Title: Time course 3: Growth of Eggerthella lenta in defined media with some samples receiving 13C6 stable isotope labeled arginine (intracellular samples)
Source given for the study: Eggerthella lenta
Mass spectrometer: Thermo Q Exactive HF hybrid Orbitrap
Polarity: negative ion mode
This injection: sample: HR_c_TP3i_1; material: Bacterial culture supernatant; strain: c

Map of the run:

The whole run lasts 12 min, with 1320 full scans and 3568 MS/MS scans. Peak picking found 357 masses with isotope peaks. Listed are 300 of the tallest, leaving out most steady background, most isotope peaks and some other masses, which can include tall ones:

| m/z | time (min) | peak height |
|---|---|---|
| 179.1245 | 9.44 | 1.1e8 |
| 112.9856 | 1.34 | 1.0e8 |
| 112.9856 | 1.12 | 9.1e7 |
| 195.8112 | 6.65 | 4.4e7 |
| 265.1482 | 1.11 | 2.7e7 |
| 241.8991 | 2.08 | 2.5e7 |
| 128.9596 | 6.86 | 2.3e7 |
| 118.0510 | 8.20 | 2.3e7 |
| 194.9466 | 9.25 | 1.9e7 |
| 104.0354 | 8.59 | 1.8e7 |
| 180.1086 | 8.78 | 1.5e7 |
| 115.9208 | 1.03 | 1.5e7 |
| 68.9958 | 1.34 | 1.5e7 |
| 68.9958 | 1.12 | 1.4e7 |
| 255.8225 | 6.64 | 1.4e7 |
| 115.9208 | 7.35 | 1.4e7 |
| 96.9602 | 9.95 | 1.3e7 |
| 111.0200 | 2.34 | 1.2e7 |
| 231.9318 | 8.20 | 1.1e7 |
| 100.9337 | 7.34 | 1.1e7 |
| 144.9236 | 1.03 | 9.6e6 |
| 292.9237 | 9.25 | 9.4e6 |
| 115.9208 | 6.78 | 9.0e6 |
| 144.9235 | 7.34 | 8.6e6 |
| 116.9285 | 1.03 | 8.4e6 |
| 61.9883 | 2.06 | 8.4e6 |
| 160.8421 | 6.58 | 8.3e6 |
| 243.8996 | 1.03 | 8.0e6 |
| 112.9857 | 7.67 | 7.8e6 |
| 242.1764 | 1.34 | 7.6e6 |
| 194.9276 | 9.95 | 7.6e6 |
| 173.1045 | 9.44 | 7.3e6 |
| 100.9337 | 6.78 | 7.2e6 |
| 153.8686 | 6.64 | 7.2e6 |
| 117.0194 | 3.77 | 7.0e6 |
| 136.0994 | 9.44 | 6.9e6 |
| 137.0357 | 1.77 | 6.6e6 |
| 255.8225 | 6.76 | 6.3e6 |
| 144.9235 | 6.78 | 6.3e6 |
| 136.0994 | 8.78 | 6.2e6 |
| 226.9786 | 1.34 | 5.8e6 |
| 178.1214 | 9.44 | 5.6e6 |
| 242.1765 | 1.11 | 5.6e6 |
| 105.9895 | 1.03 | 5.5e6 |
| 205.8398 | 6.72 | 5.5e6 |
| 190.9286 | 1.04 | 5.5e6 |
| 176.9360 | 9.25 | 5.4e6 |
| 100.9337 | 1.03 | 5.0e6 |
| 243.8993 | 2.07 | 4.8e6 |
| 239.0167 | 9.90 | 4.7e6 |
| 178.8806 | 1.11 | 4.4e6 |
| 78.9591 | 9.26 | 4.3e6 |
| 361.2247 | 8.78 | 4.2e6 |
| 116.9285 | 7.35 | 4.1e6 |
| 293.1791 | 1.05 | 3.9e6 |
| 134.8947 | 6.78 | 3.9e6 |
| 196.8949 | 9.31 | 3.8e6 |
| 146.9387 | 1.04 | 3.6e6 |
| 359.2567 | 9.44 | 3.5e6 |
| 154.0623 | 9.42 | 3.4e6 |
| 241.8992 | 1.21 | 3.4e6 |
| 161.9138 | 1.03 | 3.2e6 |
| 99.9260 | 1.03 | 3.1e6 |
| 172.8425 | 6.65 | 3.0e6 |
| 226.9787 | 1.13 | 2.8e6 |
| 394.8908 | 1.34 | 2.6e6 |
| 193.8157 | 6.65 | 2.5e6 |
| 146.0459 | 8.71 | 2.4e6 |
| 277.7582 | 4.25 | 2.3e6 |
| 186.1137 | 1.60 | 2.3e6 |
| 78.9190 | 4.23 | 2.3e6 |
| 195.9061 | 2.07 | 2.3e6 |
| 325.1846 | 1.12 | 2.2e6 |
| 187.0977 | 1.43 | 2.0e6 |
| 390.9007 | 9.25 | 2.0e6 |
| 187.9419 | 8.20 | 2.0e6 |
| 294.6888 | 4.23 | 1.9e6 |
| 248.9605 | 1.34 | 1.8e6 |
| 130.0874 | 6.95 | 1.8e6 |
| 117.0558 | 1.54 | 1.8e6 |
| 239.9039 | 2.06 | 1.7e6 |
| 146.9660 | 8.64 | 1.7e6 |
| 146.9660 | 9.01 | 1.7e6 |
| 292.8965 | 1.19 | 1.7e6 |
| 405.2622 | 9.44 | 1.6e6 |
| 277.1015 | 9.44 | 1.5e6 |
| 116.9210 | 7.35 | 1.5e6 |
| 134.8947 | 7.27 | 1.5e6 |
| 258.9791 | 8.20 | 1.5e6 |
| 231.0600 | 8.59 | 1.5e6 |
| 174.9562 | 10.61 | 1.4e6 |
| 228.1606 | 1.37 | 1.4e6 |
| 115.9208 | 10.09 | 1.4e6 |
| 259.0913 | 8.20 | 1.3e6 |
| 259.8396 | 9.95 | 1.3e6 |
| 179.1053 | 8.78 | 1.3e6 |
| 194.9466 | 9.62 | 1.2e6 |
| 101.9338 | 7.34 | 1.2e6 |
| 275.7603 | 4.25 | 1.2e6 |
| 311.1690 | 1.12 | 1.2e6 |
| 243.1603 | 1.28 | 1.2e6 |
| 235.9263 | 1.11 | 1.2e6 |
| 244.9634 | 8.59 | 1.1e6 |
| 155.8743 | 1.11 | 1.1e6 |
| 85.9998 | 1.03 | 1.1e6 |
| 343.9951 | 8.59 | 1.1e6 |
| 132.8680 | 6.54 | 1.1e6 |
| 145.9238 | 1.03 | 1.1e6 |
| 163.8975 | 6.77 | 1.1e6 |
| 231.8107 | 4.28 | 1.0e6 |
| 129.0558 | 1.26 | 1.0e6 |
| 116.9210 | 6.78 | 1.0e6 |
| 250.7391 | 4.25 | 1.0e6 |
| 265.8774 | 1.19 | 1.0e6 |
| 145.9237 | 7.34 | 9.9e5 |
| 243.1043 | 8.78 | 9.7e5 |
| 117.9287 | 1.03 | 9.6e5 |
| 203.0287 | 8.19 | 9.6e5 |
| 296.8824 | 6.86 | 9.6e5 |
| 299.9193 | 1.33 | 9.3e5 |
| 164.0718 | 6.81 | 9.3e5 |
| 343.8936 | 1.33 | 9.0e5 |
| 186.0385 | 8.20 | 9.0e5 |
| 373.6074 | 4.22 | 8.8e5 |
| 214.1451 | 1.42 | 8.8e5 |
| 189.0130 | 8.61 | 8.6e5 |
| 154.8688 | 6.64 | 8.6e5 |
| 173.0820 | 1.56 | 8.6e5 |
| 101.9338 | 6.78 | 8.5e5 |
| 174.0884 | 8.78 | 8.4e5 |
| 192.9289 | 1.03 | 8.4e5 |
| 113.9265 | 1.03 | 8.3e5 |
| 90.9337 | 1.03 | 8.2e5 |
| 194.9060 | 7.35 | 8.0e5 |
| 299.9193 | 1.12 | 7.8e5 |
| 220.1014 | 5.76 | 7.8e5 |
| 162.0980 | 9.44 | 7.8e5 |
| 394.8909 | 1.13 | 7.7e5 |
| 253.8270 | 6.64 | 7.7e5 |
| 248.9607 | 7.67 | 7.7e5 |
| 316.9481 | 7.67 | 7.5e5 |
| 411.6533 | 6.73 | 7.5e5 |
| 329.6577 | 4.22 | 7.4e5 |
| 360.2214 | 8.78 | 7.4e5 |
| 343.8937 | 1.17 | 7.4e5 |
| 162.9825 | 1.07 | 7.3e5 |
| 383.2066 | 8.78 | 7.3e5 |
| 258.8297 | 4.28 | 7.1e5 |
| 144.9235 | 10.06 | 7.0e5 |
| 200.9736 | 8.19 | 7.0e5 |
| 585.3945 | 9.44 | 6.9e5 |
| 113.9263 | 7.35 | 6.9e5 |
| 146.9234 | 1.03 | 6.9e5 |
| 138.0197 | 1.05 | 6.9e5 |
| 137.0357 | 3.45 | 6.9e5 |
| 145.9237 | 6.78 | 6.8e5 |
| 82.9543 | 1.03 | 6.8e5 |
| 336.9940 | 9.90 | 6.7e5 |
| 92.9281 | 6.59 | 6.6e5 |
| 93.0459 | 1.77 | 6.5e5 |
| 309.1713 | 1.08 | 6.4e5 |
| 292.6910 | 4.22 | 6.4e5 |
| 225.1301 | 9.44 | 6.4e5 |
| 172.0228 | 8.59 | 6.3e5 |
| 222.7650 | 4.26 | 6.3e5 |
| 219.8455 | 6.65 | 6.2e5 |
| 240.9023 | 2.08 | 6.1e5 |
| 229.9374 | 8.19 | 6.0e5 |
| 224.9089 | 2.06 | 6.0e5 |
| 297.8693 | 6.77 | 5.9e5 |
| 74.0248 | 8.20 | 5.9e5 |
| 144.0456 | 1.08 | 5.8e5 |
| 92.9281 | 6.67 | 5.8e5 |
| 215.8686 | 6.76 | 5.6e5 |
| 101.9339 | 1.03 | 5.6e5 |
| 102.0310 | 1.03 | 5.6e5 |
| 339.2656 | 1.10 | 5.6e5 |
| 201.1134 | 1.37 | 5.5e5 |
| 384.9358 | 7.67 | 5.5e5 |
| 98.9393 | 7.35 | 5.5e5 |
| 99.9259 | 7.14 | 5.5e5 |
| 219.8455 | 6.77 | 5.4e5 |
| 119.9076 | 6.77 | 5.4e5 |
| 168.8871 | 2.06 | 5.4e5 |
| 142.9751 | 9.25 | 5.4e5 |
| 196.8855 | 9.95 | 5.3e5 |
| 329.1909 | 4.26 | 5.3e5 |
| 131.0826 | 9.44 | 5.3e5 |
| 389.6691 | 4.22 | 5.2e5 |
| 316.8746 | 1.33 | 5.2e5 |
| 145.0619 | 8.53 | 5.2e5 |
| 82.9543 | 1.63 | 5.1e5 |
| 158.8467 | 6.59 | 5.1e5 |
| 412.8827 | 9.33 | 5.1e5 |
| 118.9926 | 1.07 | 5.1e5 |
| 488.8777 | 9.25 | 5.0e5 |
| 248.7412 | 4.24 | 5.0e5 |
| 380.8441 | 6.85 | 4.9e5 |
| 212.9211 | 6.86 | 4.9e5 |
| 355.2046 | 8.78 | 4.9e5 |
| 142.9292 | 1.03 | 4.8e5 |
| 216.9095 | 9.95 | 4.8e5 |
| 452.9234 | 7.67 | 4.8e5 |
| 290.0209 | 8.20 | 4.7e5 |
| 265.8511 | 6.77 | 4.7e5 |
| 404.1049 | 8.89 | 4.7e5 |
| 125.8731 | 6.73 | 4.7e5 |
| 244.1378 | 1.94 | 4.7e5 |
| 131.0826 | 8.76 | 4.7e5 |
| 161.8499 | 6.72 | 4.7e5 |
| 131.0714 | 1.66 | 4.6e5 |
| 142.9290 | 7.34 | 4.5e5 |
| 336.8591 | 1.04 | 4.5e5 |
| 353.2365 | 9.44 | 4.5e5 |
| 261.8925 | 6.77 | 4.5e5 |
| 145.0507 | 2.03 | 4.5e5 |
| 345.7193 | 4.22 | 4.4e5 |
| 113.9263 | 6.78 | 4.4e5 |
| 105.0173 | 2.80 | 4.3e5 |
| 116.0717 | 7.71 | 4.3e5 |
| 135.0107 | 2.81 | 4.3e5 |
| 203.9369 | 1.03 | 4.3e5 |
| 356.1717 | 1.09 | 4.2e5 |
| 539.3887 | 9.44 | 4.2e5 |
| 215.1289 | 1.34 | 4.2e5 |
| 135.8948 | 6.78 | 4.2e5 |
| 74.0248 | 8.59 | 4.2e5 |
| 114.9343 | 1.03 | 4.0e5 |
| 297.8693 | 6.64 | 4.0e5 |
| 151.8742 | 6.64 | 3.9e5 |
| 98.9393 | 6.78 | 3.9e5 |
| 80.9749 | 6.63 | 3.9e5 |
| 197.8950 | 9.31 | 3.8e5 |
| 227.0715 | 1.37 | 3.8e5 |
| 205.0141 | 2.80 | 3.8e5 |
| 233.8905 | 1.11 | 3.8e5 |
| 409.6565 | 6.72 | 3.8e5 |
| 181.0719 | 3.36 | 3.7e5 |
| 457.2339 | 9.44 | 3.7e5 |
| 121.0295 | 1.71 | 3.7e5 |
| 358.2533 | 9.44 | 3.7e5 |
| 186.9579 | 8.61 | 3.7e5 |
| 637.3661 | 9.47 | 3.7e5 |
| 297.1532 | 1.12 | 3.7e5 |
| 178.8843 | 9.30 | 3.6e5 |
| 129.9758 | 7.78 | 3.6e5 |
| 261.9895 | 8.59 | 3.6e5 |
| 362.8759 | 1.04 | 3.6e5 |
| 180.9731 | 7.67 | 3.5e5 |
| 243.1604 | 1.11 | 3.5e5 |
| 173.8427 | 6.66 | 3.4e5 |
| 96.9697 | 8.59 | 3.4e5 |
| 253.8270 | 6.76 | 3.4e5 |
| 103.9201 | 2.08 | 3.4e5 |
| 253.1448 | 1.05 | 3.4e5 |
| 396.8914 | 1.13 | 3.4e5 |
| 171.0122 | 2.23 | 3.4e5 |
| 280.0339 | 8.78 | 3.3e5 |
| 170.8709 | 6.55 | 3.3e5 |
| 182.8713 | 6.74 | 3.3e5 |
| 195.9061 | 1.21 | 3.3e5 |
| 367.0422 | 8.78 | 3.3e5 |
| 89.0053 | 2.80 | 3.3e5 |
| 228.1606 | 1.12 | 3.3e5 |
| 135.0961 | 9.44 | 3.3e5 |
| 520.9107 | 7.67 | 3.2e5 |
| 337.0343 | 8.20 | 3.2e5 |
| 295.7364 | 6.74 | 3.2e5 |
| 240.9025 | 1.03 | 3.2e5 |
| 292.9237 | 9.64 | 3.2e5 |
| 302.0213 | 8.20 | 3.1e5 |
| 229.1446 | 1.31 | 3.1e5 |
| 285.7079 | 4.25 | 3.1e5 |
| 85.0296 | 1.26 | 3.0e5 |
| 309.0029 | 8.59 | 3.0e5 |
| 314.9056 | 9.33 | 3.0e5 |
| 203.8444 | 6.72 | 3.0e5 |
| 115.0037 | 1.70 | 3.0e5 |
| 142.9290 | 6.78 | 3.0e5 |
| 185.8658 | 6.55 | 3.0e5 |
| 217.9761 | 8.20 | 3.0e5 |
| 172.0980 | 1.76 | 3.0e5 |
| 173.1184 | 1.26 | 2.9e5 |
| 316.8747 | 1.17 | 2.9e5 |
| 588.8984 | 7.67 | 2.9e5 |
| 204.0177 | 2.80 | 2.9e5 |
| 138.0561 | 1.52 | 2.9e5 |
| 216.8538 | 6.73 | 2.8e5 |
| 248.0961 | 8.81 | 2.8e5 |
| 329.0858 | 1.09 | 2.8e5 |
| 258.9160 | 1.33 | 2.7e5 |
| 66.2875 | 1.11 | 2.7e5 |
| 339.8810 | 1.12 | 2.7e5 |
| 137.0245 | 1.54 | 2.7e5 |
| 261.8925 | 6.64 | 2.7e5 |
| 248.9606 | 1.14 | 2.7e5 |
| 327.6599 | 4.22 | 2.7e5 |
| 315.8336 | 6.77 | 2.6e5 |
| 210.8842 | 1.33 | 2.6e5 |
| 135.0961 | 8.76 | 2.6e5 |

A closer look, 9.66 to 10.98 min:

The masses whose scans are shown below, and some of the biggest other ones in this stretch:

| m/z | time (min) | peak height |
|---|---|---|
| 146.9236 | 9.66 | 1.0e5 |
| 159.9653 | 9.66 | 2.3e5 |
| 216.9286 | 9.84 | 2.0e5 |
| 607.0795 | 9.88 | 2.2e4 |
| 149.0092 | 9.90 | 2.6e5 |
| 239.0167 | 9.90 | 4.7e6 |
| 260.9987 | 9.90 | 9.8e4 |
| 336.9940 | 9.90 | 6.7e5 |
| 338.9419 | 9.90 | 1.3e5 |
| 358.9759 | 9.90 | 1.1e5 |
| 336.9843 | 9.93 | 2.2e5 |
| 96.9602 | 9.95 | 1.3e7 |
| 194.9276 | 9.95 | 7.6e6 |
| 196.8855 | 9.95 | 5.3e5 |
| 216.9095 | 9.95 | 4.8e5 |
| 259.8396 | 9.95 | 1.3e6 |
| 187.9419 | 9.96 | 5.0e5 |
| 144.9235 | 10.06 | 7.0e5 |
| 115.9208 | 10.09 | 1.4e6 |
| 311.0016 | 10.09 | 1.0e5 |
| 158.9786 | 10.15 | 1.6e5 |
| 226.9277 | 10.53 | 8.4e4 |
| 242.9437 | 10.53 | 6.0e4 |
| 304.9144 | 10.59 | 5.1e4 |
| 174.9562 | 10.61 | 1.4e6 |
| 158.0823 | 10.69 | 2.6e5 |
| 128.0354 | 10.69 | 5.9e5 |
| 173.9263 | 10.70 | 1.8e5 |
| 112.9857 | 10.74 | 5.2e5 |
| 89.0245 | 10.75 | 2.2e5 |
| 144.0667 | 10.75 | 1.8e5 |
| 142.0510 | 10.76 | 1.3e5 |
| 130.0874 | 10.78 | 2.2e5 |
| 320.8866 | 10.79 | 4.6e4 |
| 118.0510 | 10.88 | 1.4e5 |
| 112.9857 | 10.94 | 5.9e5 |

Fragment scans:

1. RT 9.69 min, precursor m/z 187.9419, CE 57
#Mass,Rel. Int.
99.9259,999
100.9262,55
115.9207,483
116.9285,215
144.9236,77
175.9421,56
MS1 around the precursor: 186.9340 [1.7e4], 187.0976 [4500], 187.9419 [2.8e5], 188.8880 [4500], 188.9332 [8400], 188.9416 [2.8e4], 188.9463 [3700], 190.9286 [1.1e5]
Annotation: Reads as inorganic or metal-containing ion. Estimated probability 0.80.

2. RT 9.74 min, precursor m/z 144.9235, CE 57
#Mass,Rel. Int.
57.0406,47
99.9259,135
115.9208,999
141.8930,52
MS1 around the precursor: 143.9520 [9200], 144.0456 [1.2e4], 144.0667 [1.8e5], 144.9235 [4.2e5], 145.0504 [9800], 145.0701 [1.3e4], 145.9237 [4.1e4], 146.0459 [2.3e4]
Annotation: Reads as inorganic or metal-containing ion. Estimated probability 0.65.

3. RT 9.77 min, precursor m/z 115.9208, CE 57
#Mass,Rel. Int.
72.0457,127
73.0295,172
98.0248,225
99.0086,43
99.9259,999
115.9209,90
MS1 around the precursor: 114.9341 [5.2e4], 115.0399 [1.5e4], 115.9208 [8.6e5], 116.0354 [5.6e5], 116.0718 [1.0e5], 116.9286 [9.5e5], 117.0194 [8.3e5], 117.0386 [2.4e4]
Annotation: Unassigned.

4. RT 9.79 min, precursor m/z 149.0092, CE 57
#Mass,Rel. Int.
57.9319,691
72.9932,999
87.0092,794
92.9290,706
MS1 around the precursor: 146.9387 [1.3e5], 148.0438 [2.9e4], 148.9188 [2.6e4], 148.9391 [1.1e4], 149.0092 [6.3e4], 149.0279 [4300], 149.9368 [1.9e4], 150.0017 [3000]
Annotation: Tentatively Tartaric acid, O=C(O)C(O)C(O)C(=O)O (C4H6O6, [M-H]-). Estimated probability 0.68.
Fragment ions:
  87.0092 C3H3O3- (CH2O3 lost)
  72.9932 C2HO3- (C2H4O3 lost)
Possible structures for C4H6O6 [M-H]- (probability):
  Tartaric acid, O=C(O)C(O)C(O)C(=O)O, p=0.68
  3-hydroperoxy-2,4-dihydroxybut-3-enoic acid, O=C(O)C(O)C(=CO)OO, p=0.04
  something else, p=0.28

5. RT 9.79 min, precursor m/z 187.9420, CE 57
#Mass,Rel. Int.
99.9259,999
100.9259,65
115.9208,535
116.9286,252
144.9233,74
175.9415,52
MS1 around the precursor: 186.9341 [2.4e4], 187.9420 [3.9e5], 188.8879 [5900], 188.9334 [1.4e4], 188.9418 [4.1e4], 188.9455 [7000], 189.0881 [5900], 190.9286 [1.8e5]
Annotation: Reads as inorganic or metal-containing ion. Estimated probability 0.80.

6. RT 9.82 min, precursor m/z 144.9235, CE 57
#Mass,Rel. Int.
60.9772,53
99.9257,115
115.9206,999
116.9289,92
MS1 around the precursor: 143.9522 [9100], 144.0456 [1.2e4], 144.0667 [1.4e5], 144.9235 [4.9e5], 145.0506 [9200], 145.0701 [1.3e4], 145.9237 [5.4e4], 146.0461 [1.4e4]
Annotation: Reads as inorganic or metal-containing ion. Estimated probability 0.80.

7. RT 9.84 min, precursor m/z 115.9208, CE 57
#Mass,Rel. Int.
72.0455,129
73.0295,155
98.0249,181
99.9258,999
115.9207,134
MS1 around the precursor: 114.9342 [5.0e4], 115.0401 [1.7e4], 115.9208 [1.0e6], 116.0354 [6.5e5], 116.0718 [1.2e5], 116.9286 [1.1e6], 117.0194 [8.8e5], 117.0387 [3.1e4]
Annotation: Unknown.

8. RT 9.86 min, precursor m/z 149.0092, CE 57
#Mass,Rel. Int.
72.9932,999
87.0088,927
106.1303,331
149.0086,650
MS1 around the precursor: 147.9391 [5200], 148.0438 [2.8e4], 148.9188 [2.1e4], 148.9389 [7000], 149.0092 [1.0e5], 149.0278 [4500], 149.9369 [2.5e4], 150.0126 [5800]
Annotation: [M-H]- of C4H6O6; a weak lead is Tartaric acid, O=C(O)C(O)C(O)C(=O)O or something close to it. Estimated probability 0.53.
Fragment ions:
  149.0086 precursor
  87.0088 C3H3O3- (CH2O3 lost)
  72.9932 C2HO3- (C2H4O3 lost)
Possible structures for C4H6O6 [M-H]- (probability):
  Tartaric acid, O=C(O)C(O)C(O)C(=O)O, p=0.43
  2,4,4-trihydroxy-3-oxobutanoic acid, O=C(O)C(O)C(=O)C(O)O, p=0.09
  3-hydroperoxy-2,4-dihydroxybut-3-enoic acid, O=C(O)C(O)C(=CO)OO, p=0.05
  something else, p=0.43

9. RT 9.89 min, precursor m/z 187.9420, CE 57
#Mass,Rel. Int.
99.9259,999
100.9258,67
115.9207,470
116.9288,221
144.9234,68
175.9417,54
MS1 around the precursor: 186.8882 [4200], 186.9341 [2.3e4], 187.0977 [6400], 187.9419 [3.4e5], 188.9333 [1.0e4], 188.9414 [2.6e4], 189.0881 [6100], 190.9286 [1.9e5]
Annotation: Reads as inorganic or metal-containing ion. Estimated probability 0.80.

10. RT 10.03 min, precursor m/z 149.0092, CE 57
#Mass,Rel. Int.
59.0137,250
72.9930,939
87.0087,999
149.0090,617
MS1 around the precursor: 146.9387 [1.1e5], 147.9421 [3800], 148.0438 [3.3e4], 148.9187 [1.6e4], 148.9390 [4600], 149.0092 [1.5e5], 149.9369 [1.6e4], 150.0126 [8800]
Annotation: Tartaric acid, O=C(O)C(O)C(O)C(=O)O; C4H6O6, [M-H]-. No standard was run. Estimated probability 0.92. Likely class: Organooxygen compounds.
Fragment ions:
  149.0090 precursor
  87.0087 C3H3O3- (CH2O3 lost)
  72.9930 C2HO3- (C2H4O3 lost)
  59.0137 C2H3O2- acetate or sugar cross-ring ion
Possible structures for C4H6O6 [M-H]- (probability):
  Tartaric acid, O=C(O)C(O)C(O)C(=O)O, p=0.92
  something else, p=0.08

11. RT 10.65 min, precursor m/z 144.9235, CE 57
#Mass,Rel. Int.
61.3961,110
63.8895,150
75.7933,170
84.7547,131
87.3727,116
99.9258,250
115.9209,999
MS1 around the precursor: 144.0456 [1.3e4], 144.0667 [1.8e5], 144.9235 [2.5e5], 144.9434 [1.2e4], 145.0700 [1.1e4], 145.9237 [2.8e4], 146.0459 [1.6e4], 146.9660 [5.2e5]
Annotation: Reads as inorganic or metal-containing ion. This scan alone may not settle the call. Estimated probability 0.78.

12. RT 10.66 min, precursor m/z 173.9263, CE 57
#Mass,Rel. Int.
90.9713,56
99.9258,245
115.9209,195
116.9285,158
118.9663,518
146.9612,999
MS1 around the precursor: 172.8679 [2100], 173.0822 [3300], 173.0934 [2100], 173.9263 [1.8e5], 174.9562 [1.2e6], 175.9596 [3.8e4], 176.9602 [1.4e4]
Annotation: Reads as inorganic or metal-containing ion. Estimated probability 0.80.

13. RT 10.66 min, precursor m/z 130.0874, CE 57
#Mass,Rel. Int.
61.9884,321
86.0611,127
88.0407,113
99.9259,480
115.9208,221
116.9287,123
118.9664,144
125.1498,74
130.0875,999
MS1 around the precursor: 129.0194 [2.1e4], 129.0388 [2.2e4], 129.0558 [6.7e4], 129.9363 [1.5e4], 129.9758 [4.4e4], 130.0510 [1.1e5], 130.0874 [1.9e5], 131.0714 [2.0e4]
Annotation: Ion formula probably C6H12NO2-. Much of the strong signal is not assigned to this ion.

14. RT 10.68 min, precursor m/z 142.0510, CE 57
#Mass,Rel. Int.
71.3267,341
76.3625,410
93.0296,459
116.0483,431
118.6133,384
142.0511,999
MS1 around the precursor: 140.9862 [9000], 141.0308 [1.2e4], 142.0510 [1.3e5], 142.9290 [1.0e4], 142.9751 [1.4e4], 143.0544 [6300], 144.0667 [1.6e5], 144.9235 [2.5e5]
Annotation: Ion formula probably C6H8NO3-. This scan alone may not settle the call. Much of the strong signal is not assigned to this ion.

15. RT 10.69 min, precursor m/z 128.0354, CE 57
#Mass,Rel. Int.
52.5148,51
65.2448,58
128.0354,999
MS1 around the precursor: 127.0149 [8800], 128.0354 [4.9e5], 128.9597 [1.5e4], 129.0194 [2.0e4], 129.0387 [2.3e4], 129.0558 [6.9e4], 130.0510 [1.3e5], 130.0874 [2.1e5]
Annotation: The ion is C5H6NO3-. This scan alone may not settle the call.

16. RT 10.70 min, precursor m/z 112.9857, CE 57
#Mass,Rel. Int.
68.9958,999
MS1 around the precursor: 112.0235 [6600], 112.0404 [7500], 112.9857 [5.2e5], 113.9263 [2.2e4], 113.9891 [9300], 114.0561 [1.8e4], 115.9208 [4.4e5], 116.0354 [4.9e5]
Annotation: Likely Trifluoroacetic acid, O=C(O)C(F)(F)F (C2HF3O2, [M-H]-). This scan alone may not settle the call. Estimated probability 0.77.
Fragment ions:
  68.9958 CF3- (CO2 lost)
Possible structures for C2HF3O2 [M-H]- (probability):
  Trifluoroacetic acid, O=C(O)C(F)(F)F, p=0.77
  something else, p=0.23

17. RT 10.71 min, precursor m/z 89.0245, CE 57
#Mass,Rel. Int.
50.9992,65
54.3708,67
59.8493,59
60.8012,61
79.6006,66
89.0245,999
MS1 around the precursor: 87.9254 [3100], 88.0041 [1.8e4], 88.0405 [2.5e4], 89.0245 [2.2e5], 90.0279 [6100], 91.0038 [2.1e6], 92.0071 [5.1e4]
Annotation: Ion formula probably C3H5O3-. This scan alone may not settle the call.

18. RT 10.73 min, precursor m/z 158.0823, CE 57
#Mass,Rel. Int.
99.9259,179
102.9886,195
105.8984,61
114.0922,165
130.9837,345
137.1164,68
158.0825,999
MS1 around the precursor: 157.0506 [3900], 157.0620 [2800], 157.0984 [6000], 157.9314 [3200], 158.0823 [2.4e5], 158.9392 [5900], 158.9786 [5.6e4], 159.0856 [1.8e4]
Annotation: C7H12NO3-; most likely C7H13NO3 as [M-H]-. No structure assigned.

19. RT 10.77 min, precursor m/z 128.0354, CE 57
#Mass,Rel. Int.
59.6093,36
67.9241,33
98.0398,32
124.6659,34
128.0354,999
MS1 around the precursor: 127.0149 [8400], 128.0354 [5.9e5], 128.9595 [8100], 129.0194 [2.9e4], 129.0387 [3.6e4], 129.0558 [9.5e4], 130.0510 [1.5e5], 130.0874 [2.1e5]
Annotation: The ion is C5H6NO3-. This scan alone may not settle the call.

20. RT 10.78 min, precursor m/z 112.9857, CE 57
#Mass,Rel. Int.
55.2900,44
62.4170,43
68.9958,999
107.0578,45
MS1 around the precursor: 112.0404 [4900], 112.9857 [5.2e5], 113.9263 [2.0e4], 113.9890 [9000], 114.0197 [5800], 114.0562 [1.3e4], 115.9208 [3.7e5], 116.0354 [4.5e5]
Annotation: Likely Trifluoroacetic acid, O=C(O)C(F)(F)F (C2HF3O2, [M-H]-). This scan alone may not settle the call. Estimated probability 0.76.
Fragment ions:
  68.9958 CF3- (CO2 lost)
Possible structures for C2HF3O2 [M-H]- (probability):
  Trifluoroacetic acid, O=C(O)C(F)(F)F, p=0.76
  something else, p=0.24

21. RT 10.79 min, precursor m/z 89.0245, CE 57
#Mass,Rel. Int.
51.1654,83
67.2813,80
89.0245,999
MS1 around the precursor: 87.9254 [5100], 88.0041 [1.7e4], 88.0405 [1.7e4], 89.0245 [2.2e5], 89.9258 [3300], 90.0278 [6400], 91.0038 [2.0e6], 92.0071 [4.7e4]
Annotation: The ion is C3H5O3-. This scan alone may not settle the call.

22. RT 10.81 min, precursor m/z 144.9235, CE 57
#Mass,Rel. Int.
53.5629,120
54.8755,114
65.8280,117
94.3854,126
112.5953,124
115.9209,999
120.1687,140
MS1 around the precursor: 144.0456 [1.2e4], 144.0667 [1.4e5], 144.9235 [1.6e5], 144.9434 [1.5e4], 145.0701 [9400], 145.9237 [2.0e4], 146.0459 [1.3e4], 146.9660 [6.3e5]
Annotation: Reads as inorganic or metal-containing ion. This scan alone may not settle the call. Estimated probability 0.78.

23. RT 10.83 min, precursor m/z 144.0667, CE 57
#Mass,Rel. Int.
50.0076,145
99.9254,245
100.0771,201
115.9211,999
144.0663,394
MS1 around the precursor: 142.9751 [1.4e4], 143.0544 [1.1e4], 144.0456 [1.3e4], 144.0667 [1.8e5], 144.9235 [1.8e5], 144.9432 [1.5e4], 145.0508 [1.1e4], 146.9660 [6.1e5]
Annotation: Ion formula probably C6H10NO3-.

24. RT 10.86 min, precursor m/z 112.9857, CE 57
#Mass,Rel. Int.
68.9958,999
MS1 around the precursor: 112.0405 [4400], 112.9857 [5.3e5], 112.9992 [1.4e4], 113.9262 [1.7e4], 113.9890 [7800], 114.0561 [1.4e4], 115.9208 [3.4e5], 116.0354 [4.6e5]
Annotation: C2F3O2-; most likely C2HF3O2 as [M-H]-. No structure assigned. Estimated probability 0.90.
Fragment ions:
  68.9958 CF3- (CO2 lost)
Possible structures for C2HF3O2 [M-H]- (probability):
  Trifluoroacetic acid, O=C(O)C(F)(F)F, p=0.42
  something else, p=0.58

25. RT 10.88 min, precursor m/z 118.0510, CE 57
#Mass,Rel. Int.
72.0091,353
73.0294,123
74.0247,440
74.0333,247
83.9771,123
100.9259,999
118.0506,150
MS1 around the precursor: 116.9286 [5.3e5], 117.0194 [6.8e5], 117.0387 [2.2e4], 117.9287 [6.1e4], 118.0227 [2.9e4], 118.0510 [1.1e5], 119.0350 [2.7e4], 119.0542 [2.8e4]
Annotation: Mass differences fit CH3NO to 73.0294, C2H6O to 72.0091.

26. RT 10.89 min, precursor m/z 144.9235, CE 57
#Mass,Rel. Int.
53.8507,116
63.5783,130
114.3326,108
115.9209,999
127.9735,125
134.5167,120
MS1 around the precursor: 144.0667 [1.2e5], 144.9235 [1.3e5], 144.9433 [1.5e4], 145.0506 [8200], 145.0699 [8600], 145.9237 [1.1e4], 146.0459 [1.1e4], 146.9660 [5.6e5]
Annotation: Reads as inorganic or metal-containing ion. This scan alone may not settle the call. Estimated probability 0.78.

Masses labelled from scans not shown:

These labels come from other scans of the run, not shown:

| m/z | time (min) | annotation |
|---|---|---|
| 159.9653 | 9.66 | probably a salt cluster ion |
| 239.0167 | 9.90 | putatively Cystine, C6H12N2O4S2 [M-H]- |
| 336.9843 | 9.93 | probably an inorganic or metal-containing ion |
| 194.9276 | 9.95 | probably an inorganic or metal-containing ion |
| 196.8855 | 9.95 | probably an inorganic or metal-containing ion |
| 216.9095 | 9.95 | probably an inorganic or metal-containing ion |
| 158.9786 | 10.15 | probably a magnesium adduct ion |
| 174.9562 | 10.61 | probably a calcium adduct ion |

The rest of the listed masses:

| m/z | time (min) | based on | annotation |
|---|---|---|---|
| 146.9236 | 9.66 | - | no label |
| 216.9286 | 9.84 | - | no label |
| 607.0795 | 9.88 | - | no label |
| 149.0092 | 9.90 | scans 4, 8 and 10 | Tartaric acid, C4H6O6 [M-H]- |
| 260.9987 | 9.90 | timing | probably [M+Na-2H]- of the molecule that gives 239.0167 (putatively Cystine) |
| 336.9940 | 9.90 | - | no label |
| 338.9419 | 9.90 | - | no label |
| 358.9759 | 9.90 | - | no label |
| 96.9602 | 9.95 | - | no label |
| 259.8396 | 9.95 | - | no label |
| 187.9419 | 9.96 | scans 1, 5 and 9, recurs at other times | probably an inorganic or metal-containing ion (perhaps background, or a peak's tail) |
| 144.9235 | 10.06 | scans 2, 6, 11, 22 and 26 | probably an inorganic or metal-containing ion |
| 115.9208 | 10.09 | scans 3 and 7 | no label |
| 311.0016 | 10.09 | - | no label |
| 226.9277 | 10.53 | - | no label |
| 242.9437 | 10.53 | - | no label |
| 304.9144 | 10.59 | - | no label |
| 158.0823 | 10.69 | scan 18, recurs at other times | probably C7H13NO3 [M-H]- (perhaps background, or a peak's tail) |
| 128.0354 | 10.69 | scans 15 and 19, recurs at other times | probably C5H6NO3- (perhaps background, or a peak's tail) |
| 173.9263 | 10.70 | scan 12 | probably an inorganic or metal-containing ion |
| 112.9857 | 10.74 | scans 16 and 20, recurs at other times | likely Trifluoroacetic acid, C2HF3O2 [M-H]-, usually a lab contaminant (perhaps background, or a peak's tail) |
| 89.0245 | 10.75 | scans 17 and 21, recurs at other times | tentatively C3H5O3- (perhaps background, or a peak's tail) |
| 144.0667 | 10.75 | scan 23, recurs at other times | tentatively C6H10NO3- (perhaps background, or a peak's tail) |
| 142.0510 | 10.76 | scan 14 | tentatively C6H8NO3- (the spectrum may be mixed) |
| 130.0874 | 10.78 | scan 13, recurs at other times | tentatively C6H12NO2- (the spectrum may be mixed) (perhaps background, or a peak's tail) |
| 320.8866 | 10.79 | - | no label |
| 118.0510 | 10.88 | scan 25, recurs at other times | no label (perhaps background, or a peak's tail) |
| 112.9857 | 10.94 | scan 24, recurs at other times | probably C2HF3O2 [M-H]- (perhaps background, or a peak's tail) |

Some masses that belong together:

- At 9.90 min, 2 masses probably come from one molecule, putatively Cystine (C6H12N2O4S2): 239.0167 [M-H]- and 260.9987 [M+Na-2H]-.